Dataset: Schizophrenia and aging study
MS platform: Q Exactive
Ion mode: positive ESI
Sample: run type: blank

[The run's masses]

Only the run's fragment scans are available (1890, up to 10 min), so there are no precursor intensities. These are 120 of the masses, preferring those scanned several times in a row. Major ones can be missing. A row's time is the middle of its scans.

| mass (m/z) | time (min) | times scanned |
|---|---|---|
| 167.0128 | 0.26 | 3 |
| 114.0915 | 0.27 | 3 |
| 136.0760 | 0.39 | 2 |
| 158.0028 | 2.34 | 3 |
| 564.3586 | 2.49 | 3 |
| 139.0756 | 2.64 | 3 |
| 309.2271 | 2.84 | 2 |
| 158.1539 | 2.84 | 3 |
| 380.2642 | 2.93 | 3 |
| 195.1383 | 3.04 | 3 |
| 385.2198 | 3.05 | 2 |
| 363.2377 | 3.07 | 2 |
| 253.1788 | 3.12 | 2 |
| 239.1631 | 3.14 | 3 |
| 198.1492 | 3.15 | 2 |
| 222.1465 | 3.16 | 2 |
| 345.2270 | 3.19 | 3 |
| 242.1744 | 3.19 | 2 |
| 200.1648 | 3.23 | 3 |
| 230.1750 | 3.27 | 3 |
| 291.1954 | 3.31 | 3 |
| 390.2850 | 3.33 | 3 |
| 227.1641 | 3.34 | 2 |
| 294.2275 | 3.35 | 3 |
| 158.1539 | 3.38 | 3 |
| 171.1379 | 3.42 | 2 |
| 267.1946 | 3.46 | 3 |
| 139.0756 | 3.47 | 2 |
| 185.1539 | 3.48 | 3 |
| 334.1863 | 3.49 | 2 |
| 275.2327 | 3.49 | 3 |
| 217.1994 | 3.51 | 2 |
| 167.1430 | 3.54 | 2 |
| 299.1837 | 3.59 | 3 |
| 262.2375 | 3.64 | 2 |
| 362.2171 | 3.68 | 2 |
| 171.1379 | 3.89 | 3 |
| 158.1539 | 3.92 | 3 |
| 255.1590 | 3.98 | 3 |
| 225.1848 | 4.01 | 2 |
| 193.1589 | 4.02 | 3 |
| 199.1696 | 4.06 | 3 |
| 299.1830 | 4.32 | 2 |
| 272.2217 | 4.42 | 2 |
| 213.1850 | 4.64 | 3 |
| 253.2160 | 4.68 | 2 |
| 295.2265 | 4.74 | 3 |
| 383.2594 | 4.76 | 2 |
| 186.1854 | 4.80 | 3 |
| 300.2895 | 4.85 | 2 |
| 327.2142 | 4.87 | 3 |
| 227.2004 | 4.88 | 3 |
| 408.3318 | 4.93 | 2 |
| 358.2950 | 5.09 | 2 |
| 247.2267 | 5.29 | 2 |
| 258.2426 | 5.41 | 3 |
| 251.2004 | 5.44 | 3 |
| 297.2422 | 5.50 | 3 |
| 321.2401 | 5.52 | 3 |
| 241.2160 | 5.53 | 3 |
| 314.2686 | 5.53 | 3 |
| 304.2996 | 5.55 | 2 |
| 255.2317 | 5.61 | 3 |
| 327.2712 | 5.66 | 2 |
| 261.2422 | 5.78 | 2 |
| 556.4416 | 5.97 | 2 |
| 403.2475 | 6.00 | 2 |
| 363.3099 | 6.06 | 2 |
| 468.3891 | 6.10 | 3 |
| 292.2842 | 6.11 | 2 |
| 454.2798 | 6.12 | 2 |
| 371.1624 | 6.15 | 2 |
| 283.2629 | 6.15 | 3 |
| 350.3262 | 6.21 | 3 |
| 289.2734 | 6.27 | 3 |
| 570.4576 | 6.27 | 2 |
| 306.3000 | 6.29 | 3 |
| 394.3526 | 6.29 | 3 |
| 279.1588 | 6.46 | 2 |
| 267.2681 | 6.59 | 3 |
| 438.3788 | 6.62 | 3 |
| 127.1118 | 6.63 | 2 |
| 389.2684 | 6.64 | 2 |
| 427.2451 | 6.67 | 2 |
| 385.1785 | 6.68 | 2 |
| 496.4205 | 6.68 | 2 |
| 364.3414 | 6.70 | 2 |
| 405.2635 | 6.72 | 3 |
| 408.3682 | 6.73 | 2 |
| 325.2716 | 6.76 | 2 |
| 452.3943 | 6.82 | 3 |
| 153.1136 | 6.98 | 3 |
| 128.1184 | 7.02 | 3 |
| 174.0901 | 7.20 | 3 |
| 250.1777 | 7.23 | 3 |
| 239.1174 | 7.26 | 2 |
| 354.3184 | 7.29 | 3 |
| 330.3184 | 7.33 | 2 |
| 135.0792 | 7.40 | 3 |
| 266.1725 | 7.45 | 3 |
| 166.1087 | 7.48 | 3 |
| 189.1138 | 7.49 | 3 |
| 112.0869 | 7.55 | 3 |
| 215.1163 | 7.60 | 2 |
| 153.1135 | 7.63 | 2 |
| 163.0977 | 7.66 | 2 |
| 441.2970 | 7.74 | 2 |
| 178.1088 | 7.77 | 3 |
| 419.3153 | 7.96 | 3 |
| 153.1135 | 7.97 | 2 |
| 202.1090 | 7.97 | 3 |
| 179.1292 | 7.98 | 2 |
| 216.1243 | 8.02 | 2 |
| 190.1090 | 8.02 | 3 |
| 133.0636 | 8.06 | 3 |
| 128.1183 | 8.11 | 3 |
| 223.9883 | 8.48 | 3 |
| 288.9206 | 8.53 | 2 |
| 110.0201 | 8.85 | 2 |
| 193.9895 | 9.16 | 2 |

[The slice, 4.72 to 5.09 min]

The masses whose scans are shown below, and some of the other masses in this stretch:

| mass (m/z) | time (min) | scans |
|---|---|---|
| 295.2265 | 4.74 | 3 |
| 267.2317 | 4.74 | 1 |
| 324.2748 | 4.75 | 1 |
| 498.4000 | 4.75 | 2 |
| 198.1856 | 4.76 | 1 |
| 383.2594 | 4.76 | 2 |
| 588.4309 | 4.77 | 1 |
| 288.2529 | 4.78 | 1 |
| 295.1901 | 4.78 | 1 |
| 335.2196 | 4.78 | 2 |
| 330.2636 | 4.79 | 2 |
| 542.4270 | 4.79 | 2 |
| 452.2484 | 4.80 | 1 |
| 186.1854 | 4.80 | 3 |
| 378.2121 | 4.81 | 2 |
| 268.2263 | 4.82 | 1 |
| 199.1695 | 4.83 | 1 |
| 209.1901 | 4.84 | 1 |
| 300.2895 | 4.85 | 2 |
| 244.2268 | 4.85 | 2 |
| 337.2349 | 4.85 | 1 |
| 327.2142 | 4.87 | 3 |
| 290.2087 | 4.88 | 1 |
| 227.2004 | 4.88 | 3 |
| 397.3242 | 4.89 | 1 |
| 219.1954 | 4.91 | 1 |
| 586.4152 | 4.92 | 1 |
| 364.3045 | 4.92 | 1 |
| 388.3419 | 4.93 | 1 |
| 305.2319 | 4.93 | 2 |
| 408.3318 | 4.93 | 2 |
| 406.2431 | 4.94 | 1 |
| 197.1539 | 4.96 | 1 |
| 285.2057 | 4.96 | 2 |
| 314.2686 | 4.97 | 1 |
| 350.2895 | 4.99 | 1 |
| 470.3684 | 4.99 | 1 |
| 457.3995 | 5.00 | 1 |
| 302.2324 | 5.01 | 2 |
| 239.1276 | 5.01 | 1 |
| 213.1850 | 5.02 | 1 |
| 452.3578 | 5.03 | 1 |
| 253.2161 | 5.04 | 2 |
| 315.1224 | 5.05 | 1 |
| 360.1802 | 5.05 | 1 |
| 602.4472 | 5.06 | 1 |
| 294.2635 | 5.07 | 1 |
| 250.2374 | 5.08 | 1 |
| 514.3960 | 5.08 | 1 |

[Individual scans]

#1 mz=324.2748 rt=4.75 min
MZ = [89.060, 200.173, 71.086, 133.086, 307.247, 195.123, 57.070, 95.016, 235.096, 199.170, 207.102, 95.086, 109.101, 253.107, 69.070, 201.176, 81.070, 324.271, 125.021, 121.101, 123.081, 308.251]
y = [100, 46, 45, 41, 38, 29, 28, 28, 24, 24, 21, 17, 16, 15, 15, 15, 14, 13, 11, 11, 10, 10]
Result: Likely formula C16H34O5 ([M+NH4]+, ion C16H38NO5+). Confidence 0.97. Likely class: Organooxygen compounds.
Annotated peaks:
  57.070: C4H9+
  69.070: C5H9+
  71.086: C5H11+
  81.070: C6H9+
  89.060: C4H9O2+
  95.086: C7H11+
  109.101: C8H13+
  133.086: C6H13O3+
  195.123: C8H19O5+
  307.247: C16H35O5+ (NH3 lost)
  324.271: C16H38NO5+ (precursor)
Ranked candidates for C16H34O5 [M+NH4]+:
  CCCCCCCCOCCOCCOCCOCCO (0.42)
  2-[2-[2-[2-(3-methylheptoxy)ethoxy]ethoxy]ethoxy]ethanol, CCCCC(C)CCOCCOCCOCCOCCO (0.03)
  not listed (0.55)

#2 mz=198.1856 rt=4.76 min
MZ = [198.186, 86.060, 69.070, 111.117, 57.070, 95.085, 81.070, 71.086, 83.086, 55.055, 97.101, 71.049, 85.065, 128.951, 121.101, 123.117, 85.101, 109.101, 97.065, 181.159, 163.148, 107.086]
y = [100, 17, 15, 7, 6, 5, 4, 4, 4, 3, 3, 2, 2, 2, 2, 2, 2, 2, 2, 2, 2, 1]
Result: Likely formula C12H23NO ([M+H]+, ion C12H24NO+). Confidence 0.85.
Annotated peaks:
  55.055: C4H7+
  57.070: C4H9+
  69.070: C5H9+
  71.049: C4H7O+
  71.086: C5H11+
  81.070: C6H9+
  83.086: C6H11+
  85.065: C5H9O+
  85.101: C6H13+
  86.060: C4H8NO+
  95.085: C7H11+
  97.065: C6H9O+
  97.101: C7H13+
  107.086: C8H11+
  109.101: C8H13+ (C4H11NO lost)
  111.117: C8H15+ (C4H9NO lost)
  163.148: C12H19+ (H2O + NH3 lost)
  181.159: C12H21O+ (NH3 lost)
  198.186: C12H24NO+ (precursor)

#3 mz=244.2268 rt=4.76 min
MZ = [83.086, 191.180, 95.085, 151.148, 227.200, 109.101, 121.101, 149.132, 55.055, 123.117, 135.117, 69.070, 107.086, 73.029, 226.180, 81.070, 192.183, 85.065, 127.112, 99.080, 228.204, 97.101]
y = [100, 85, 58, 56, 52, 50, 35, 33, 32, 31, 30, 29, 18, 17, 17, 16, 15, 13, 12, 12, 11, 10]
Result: Composition C14H30NO2+; not identified further. Confidence 1.00.
Annotated peaks:
  55.055: C4H7+
  69.070: C5H9+
  73.029: C3H5O2+
  81.070: C6H9+
  83.086: C6H11+
  85.065: C5H9O+
  95.085: C7H11+
  97.101: C7H13+
  99.080: C6H11O+
  107.086: C8H11+
  109.101: C8H13+
  127.112: C8H15O+
  149.132: C11H17+
  151.148: C11H19+
  191.180: C14H23+ (2 H2O + NH3 lost)
  227.200: C14H27O2+ (NH3 lost)

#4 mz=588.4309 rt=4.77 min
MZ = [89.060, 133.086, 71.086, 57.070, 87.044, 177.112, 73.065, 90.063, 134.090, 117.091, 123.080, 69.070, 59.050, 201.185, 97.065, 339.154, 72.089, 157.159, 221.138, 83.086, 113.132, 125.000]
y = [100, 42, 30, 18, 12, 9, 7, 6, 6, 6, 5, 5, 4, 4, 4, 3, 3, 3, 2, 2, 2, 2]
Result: Likely formula C28H58O11 ([M+NH4]+, ion C28H62NO11+). Confidence 0.96. Likely class: Organooxygen compounds.
Annotated peaks:
  57.070: C4H9+
  59.050: C3H7O+
  69.070: C5H9+
  71.086: C5H11+
  73.065: C4H9O+
  87.044: C4H7O2+
  89.060: C4H9O2+
  117.091: C6H13O2+
  133.086: C6H13O3+
  177.112: C8H17O4+
  201.185: C12H25O2+
Ranked candidates for C28H58O11 [M+NH4]+:
  CCCCCCCCOCCOCCOCCOCCOCCOCCOCCOCCOCCOCCO (0.50)
  CCCCC(CC)COCCOCCOCCOCCOCCOCCOCCOCCOCCOCCO (0.06)
  not listed (0.44)

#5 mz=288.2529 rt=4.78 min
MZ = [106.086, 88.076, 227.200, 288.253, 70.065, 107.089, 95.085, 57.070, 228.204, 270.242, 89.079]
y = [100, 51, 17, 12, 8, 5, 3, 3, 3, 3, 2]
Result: C16H33NO3, seen as [M+H]+. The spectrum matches Lauryl diethanolamide, CCCCCCCCCCCC(=O)N(CCO)CCO (MSI level 2). The spectrum does not place double bonds or branches.
Annotated peaks:
  57.070: C4H9+
  70.065: C4H8N+
  88.076: C4H10NO+
  95.085: C7H11+
  106.086: C4H12NO2+
  227.200: C14H27O2+ (C2H7NO lost)
  270.242: C16H32NO2+ (H2O lost)
  288.253: C16H34NO3+ (precursor)

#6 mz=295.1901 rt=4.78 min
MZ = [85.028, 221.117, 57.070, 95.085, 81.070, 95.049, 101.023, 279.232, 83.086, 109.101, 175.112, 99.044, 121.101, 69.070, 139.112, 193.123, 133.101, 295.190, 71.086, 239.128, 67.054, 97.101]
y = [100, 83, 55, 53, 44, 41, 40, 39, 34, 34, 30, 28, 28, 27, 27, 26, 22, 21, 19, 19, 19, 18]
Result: Composition C17H27O4+; not identified further. Confidence 0.99.
Annotated peaks:
  57.070: C4H9+
  67.054: C5H7+
  69.070: C5H9+
  71.086: C5H11+
  81.070: C6H9+
  83.086: C6H11+
  85.028: C4H5O2+
  95.049: C6H7O+
  95.085: C7H11+
  97.101: C7H13+
  99.044: C5H7O2+
  101.023: C4H5O3+
  109.101: C8H13+
  133.101: C10H13+
  139.112: C9H15O+
  175.112: C12H15O+
  193.123: C12H17O2+
  221.117: C13H17O3+ (C4H10O lost)
  239.128: C13H19O4+ (C4H8 lost)
  295.190: C17H27O4+ (precursor)

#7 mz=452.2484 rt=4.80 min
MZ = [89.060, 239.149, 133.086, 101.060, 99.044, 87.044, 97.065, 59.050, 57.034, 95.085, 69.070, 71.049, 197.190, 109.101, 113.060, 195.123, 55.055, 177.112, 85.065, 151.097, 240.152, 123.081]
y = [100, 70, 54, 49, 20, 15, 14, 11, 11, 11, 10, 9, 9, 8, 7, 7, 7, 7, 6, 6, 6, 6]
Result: Candidate ion formulas, none certain: C20H38NO10+ 0.86. Top candidate: [M+NH4]+ of C20H34O10. Under C20H38NO10+: assigned product ions: 239.149 C10H23O6+, 197.190 C13H25O+, 195.123 C8H19O5+, 177.112 C8H17O4+, 151.097 C6H15O4+, 133.086 C6H13O3+, 113.060 C6H9O2+, 109.101 C8H13+, 101.060 C5H9O2+, 99.044 C5H7O2+, 97.065 C6H9O+, 95.085 C7H11+, 89.060 C4H9O2+, 87.044 C4H7O2+, 85.065 C5H9O+, 71.049 C4H7O+, 69.070 C5H9+, 59.050 C3H7O+, 57.034 C3H5O+, 55.055 C4H7+. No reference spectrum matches.

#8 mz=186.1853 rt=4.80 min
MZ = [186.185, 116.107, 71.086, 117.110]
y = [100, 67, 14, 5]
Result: Likely formula C11H23NO ([M+H]+, ion C11H24NO+). Confidence 0.99.
Annotated peaks:
  71.086: C5H11+
  116.107: C6H14NO+ (C5H10 lost)
  186.185: C11H24NO+ (precursor)
Ranked candidates for C11H23NO [M+H]+:
  4-methyl-N-(2-methylbutyl)pentanamide, CCC(C)CNC(=O)CCC(C)C (0.18)
  CCC(C)CNC(=O)C(C)C(C)C (in silico) (0.13)
  N-[(2S)-2-methylbutyl]hexanamide, CCCCCC(=O)NCC(C)CC (0.11)
  N-pentylhexanamide, CCCCCNC(=O)CCCCC (0.05)
  3-methyl-N-(2-methylbutyl)pentanamide, CCC(C)CNC(=O)CC(C)CC (0.03)
  not listed (0.50)

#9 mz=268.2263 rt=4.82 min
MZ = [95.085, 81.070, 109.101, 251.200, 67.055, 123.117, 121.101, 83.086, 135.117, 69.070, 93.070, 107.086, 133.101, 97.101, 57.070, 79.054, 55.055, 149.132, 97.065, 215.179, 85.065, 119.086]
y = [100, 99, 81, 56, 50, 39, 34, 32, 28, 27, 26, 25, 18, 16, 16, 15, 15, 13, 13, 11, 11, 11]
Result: Composition C16H30NO2+; not identified further. Confidence 0.97.
Annotated peaks:
  55.055: C4H7+
  57.070: C4H9+
  67.055: C5H7+
  69.070: C5H9+
  79.054: C6H7+
  81.070: C6H9+
  83.086: C6H11+
  85.065: C5H9O+
  93.070: C7H9+
  95.085: C7H11+
  97.065: C6H9O+
  97.101: C7H13+
  107.086: C8H11+
  109.101: C8H13+
  119.086: C9H11+
  133.101: C10H13+
  135.117: C10H15+
  149.132: C11H17+
  215.179: C16H23+ (2 H2O + NH3 lost)
  251.200: C16H27O2+ (NH3 lost)

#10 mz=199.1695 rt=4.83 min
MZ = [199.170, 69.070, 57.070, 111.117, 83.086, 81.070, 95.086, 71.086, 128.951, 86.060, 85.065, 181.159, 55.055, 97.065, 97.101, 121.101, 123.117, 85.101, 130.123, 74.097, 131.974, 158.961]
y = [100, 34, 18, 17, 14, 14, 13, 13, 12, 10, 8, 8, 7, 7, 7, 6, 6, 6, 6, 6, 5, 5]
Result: Composition C12H23O2+; not identified further. May be an in-source fragment. Confidence 1.00.
Annotated peaks:
  55.055: C4H7+
  57.070: C4H9+
  69.070: C5H9+
  71.086: C5H11+
  81.070: C6H9+
  83.086: C6H11+
  85.065: C5H9O+
  85.101: C6H13+
  95.086: C7H11+
  97.065: C6H9O+
  97.101: C7H13+
  111.117: C8H15+ (C4H8O2 lost)
  181.159: C12H21O+ (H2O lost)
  199.170: C12H23O2+ (precursor)

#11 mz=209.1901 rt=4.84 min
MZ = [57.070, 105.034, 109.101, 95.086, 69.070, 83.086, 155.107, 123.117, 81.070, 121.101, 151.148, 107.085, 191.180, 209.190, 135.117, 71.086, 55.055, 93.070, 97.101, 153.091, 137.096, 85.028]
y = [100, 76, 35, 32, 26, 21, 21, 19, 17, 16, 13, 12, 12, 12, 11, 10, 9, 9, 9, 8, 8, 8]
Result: Composition C14H25O+; not identified further. Confidence 1.00.
Annotated peaks:
  55.055: C4H7+
  57.070: C4H9+
  69.070: C5H9+
  71.086: C5H11+
  81.070: C6H9+
  83.086: C6H11+
  93.070: C7H9+
  95.086: C7H11+
  97.101: C7H13+
  107.085: C8H11+
  109.101: C8H13+
  135.117: C10H15+ (C4H10O lost)
  137.096: C9H13O+ (C5H12 lost)
  151.148: C11H19+ (C3H6O lost)
  191.180: C14H23+ (H2O lost)
  209.190: C14H25O+ (precursor)

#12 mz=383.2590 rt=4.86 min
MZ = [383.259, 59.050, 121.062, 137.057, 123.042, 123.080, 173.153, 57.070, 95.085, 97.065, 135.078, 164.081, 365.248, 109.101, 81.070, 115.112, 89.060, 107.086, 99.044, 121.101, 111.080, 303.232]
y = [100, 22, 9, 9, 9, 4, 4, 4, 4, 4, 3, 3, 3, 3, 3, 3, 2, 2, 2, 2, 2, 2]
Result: Ion formula probably C25H35O3+. Confidence 0.70.
Annotated peaks:
  57.070: C4H9+
  59.050: C3H7O+
  81.070: C6H9+
  95.085: C7H11+
  97.065: C6H9O+
  99.044: C5H7O2+
  107.086: C8H11+
  109.101: C8H13+
  111.080: C7H11O+
  115.112: C7H15O+
  173.153: C10H21O2+
  303.232: C20H31O2+ (C5H4O lost)
  365.248: C25H33O2+ (H2O lost)
  383.259: C25H35O3+ (precursor)

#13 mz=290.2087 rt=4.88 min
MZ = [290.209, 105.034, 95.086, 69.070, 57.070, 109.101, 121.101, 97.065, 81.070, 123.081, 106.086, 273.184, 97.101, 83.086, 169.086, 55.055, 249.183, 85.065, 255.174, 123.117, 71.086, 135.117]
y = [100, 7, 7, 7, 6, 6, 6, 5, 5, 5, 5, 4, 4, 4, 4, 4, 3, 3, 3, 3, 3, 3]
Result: Ion formula probably C16H29NNaO2+. Another ion of the same compound would help confirm this. Confidence 0.81.
Annotated peaks:
  55.055: C4H7+
  57.070: C4H9+
  69.070: C5H9+
  71.086: C5H11+
  81.070: C6H9+
  83.086: C6H11+
  85.065: C5H9O+
  95.086: C7H11+
  97.065: C6H9O+
  97.101: C7H13+
  105.034: C7H5O+
  106.086: C4H12NO2+
  109.101: C8H13+
  135.117: C10H15+
  249.183: C14H26NaO2+ (C2H3N lost)
  290.209: C16H29NNaO2+ (precursor)

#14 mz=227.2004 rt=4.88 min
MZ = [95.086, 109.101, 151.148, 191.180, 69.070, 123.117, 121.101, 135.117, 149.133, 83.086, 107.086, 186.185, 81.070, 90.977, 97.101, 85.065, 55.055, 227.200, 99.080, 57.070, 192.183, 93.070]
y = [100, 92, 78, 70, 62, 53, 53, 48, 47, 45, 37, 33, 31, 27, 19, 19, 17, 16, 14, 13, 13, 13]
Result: Composition C14H27O2+; not identified further. Confidence 1.00.
Annotated peaks:
  55.055: C4H7+
  57.070: C4H9+
  69.070: C5H9+
  81.070: C6H9+
  83.086: C6H11+
  85.065: C5H9O+
  93.070: C7H9+
  95.086: C7H11+
  97.101: C7H13+
  99.080: C6H11O+
  107.086: C8H11+
  109.101: C8H13+
  149.133: C11H17+
  151.148: C11H19+ (C3H8O2 lost)
  191.180: C14H23+ (2 H2O lost)
  227.200: C14H27O2+ (precursor)

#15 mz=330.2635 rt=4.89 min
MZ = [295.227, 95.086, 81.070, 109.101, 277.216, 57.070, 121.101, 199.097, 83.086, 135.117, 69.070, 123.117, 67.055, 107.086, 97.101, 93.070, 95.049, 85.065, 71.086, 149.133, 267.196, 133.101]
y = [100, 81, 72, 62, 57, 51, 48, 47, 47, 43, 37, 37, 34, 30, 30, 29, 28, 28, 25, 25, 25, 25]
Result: Likely formula C18H32O4 ([M+NH4]+, ion C18H36NO4+). Confidence 0.97.
Annotated peaks:
  57.070: C4H9+
  67.055: C5H7+
  69.070: C5H9+
  71.086: C5H11+
  81.070: C6H9+
  83.086: C6H11+
  85.065: C5H9O+
  93.070: C7H9+
  95.049: C6H7O+
  95.086: C7H11+
  97.101: C7H13+
  107.086: C8H11+
  109.101: C8H13+
  133.101: C10H13+
  135.117: C10H15+
  149.133: C11H17+
  267.196: C16H27O3+
  277.216: C18H29O2+ (2 H2O + NH3 lost)
  295.227: C18H31O3+ (H2O + NH3 lost)

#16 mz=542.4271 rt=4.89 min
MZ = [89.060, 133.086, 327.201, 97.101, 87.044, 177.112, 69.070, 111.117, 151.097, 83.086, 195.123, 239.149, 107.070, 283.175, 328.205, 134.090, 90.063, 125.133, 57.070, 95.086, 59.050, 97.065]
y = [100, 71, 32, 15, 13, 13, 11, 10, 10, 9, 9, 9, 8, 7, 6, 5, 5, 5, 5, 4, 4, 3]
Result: Likely formula C27H56O9 ([M+NH4]+, ion C27H60NO9+). Confidence 0.80.
Annotated peaks:
  57.070: C4H9+
  69.070: C5H9+
  83.086: C6H11+
  87.044: C4H7O2+
  89.060: C4H9O2+
  97.101: C7H13+
  107.070: C4H11O3+
  111.117: C8H15+
  125.133: C9H17+
  133.086: C6H13O3+
  151.097: C6H15O4+
  177.112: C8H17O4+
  195.123: C8H19O5+
  239.149: C10H23O6+
  283.175: C12H27O7+
  327.201: C14H31O8+
Ranked candidates for C27H56O9 [M+NH4]+:
  CCCCCCCCCCCOCCOCCOCCOCCOCCOCCOCCOCCO (0.13)
  not listed (0.87)

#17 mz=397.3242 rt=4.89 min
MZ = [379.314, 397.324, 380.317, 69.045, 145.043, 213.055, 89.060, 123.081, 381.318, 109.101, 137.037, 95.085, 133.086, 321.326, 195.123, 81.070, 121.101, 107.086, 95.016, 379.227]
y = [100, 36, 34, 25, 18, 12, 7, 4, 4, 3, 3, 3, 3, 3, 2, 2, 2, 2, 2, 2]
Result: Neutral losses: H2O to 379.314. Small ions: 89.060 C4H9O2+, 69.045 C3H5N2+. No confident formula. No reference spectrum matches.

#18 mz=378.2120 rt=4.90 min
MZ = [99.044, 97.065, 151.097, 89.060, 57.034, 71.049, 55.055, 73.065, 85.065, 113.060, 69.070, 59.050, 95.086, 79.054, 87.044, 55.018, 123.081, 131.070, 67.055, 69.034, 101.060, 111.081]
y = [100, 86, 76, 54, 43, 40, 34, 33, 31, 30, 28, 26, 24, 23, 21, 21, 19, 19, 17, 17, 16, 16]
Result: Likely formula C17H28O8 ([M+NH4]+, ion C17H32NO8+). Confidence 0.79.
Annotated peaks:
  55.018: C3H3O+
  55.055: C4H7+
  57.034: C3H5O+
  59.050: C3H7O+
  67.055: C5H7+
  69.034: C4H5O+
  69.070: C5H9+
  71.049: C4H7O+
  73.065: C4H9O+
  79.054: C6H7+
  85.065: C5H9O+
  87.044: C4H7O2+
  89.060: C4H9O2+
  95.086: C7H11+
  97.065: C6H9O+
  99.044: C5H7O2+
  101.060: C5H9O2+
  111.081: C7H11O+
  113.060: C6H9O2+
  131.070: C6H11O3+
  151.097: C6H15O4+
Ranked candidates for C17H28O8 [M+NH4]+:
  C(OCC(COCC1CO1)(COCC1CO1)COCC1CO1)C1CO1 (0.37)
  not listed (0.63)

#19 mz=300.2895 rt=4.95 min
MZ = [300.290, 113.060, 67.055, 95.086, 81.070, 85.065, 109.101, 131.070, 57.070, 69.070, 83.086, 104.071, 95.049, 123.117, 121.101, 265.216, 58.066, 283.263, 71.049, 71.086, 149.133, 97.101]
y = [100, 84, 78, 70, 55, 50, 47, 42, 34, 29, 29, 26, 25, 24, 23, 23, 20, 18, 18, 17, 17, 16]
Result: Composition C18H38NO2+; not identified further. Confidence 1.00.
Annotated peaks:
  57.070: C4H9+
  67.055: C5H7+
  69.070: C5H9+
  71.049: C4H7O+
  71.086: C5H11+
  81.070: C6H9+
  83.086: C6H11+
  85.065: C5H9O+
  95.049: C6H7O+
  95.086: C7H11+
  97.101: C7H13+
  109.101: C8H13+
  113.060: C6H9O2+
  149.133: C11H17+
  283.263: C18H35O2+ (NH3 lost)
  300.290: C18H38NO2+ (precursor)

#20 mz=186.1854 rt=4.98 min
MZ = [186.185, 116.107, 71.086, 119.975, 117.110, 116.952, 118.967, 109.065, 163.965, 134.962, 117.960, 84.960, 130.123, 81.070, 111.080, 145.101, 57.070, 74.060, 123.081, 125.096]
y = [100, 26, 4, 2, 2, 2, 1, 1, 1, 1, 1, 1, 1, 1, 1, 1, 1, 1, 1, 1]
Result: Likely formula C11H23NO ([M+H]+, ion C11H24NO+). A better scan would help confirm this. Confidence 0.87.
Annotated peaks:
  71.086: C5H11+
  116.107: C6H14NO+ (C5H10 lost)
  186.185: C11H24NO+ (precursor)

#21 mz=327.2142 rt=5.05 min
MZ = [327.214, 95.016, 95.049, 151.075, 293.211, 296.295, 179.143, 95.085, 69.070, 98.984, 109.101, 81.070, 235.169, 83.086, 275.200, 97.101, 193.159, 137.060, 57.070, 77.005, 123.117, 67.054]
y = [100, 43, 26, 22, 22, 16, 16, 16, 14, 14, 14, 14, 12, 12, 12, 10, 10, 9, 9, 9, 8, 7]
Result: Likely formula C16H32O5 ([M+Na]+, ion C16H32NaO5+). Another ion of the same compound would help confirm this. Confidence 0.92.
Annotated peaks:
  57.070: C4H9+
  67.054: C5H7+
  69.070: C5H9+
  81.070: C6H9+
  83.086: C6H11+
  95.049: C6H7O+
  95.085: C7H11+
  97.101: C7H13+
  109.101: C8H13+
  137.060: C8H9O2+
  151.075: C9H11O2+
  179.143: C12H19O+
  193.159: C13H21O+
  235.169: C15H23O2+
  327.214: C16H32NaO5+ (precursor)

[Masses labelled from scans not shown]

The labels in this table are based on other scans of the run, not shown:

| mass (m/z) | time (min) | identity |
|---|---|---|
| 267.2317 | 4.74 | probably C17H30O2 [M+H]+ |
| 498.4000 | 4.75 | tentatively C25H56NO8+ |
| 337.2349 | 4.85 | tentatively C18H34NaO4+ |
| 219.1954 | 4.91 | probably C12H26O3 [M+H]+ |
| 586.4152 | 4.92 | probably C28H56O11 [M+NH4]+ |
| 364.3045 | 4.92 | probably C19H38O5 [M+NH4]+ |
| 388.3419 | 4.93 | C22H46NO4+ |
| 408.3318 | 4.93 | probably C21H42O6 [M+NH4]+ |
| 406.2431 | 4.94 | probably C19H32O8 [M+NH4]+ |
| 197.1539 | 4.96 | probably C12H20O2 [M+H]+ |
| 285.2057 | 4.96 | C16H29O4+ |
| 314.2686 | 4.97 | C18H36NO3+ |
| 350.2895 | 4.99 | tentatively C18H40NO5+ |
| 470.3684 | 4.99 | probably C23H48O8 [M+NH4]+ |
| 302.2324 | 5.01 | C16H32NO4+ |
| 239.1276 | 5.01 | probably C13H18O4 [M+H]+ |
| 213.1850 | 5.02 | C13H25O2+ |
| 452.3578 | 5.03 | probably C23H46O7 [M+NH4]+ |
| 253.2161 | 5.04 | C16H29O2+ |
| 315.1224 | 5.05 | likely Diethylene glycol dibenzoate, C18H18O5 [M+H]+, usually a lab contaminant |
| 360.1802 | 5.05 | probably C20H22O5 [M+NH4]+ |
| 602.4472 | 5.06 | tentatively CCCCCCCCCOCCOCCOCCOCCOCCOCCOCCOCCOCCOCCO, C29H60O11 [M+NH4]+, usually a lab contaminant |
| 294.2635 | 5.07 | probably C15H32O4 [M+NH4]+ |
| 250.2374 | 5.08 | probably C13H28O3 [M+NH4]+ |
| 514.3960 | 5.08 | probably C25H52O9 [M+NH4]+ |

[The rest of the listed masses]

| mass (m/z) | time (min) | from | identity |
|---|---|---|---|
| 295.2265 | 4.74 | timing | probably [M+H-H2O]+ of the molecule that gives 330.2636 (C18H32O4) |
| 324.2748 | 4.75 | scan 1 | probably C16H34O5 [M+NH4]+ |
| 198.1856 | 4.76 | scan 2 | probably C12H23NO [M+H]+ |
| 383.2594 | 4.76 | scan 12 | tentatively C25H35O3+ |
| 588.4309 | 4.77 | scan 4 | probably C28H58O11 [M+NH4]+ |
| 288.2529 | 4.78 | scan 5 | putatively Lauryl diethanolamide or an isomer, C16H33NO3 [M+H]+, usually a lab contaminant |
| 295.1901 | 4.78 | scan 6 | C17H27O4+ |
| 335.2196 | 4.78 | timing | probably [M+Na]+ of the molecule that gives 330.2636 (C18H32O4) |
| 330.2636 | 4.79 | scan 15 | probably C18H32O4 [M+NH4]+ |
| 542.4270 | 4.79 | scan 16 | probably C27H56O9 [M+NH4]+ |
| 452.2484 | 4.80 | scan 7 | not assigned |
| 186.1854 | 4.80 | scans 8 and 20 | probably C11H23NO [M+H]+ |
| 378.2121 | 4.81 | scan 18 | probably C17H28O8 [M+NH4]+ |
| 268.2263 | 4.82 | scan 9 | C16H30NO2+ |
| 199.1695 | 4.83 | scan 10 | C12H23O2+ |
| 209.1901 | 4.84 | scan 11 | C14H25O+ |
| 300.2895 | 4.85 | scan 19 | C18H38NO2+ |
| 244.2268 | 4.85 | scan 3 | C14H30NO2+ |
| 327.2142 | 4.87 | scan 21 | probably C16H32O5 [M+Na]+ |
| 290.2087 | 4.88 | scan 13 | tentatively C16H29NNaO2+ |
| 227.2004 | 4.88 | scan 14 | C14H27O2+ |
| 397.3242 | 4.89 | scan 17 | not assigned |
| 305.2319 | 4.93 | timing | probably [M+H]+ of the molecule that gives 327.2142 (C16H32O5) |
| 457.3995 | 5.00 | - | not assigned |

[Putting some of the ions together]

- At 4.79 min, 3 masses probably come from one molecule, C18H32O4: 330.2636 [M+NH4]+, 335.2196 [M+Na]+ and 295.2265 [M+H-H2O]+.
- At 4.87 min, 2 masses probably come from one molecule, C16H32O5: 327.2142 [M+Na]+ and 305.2319 [M+H]+.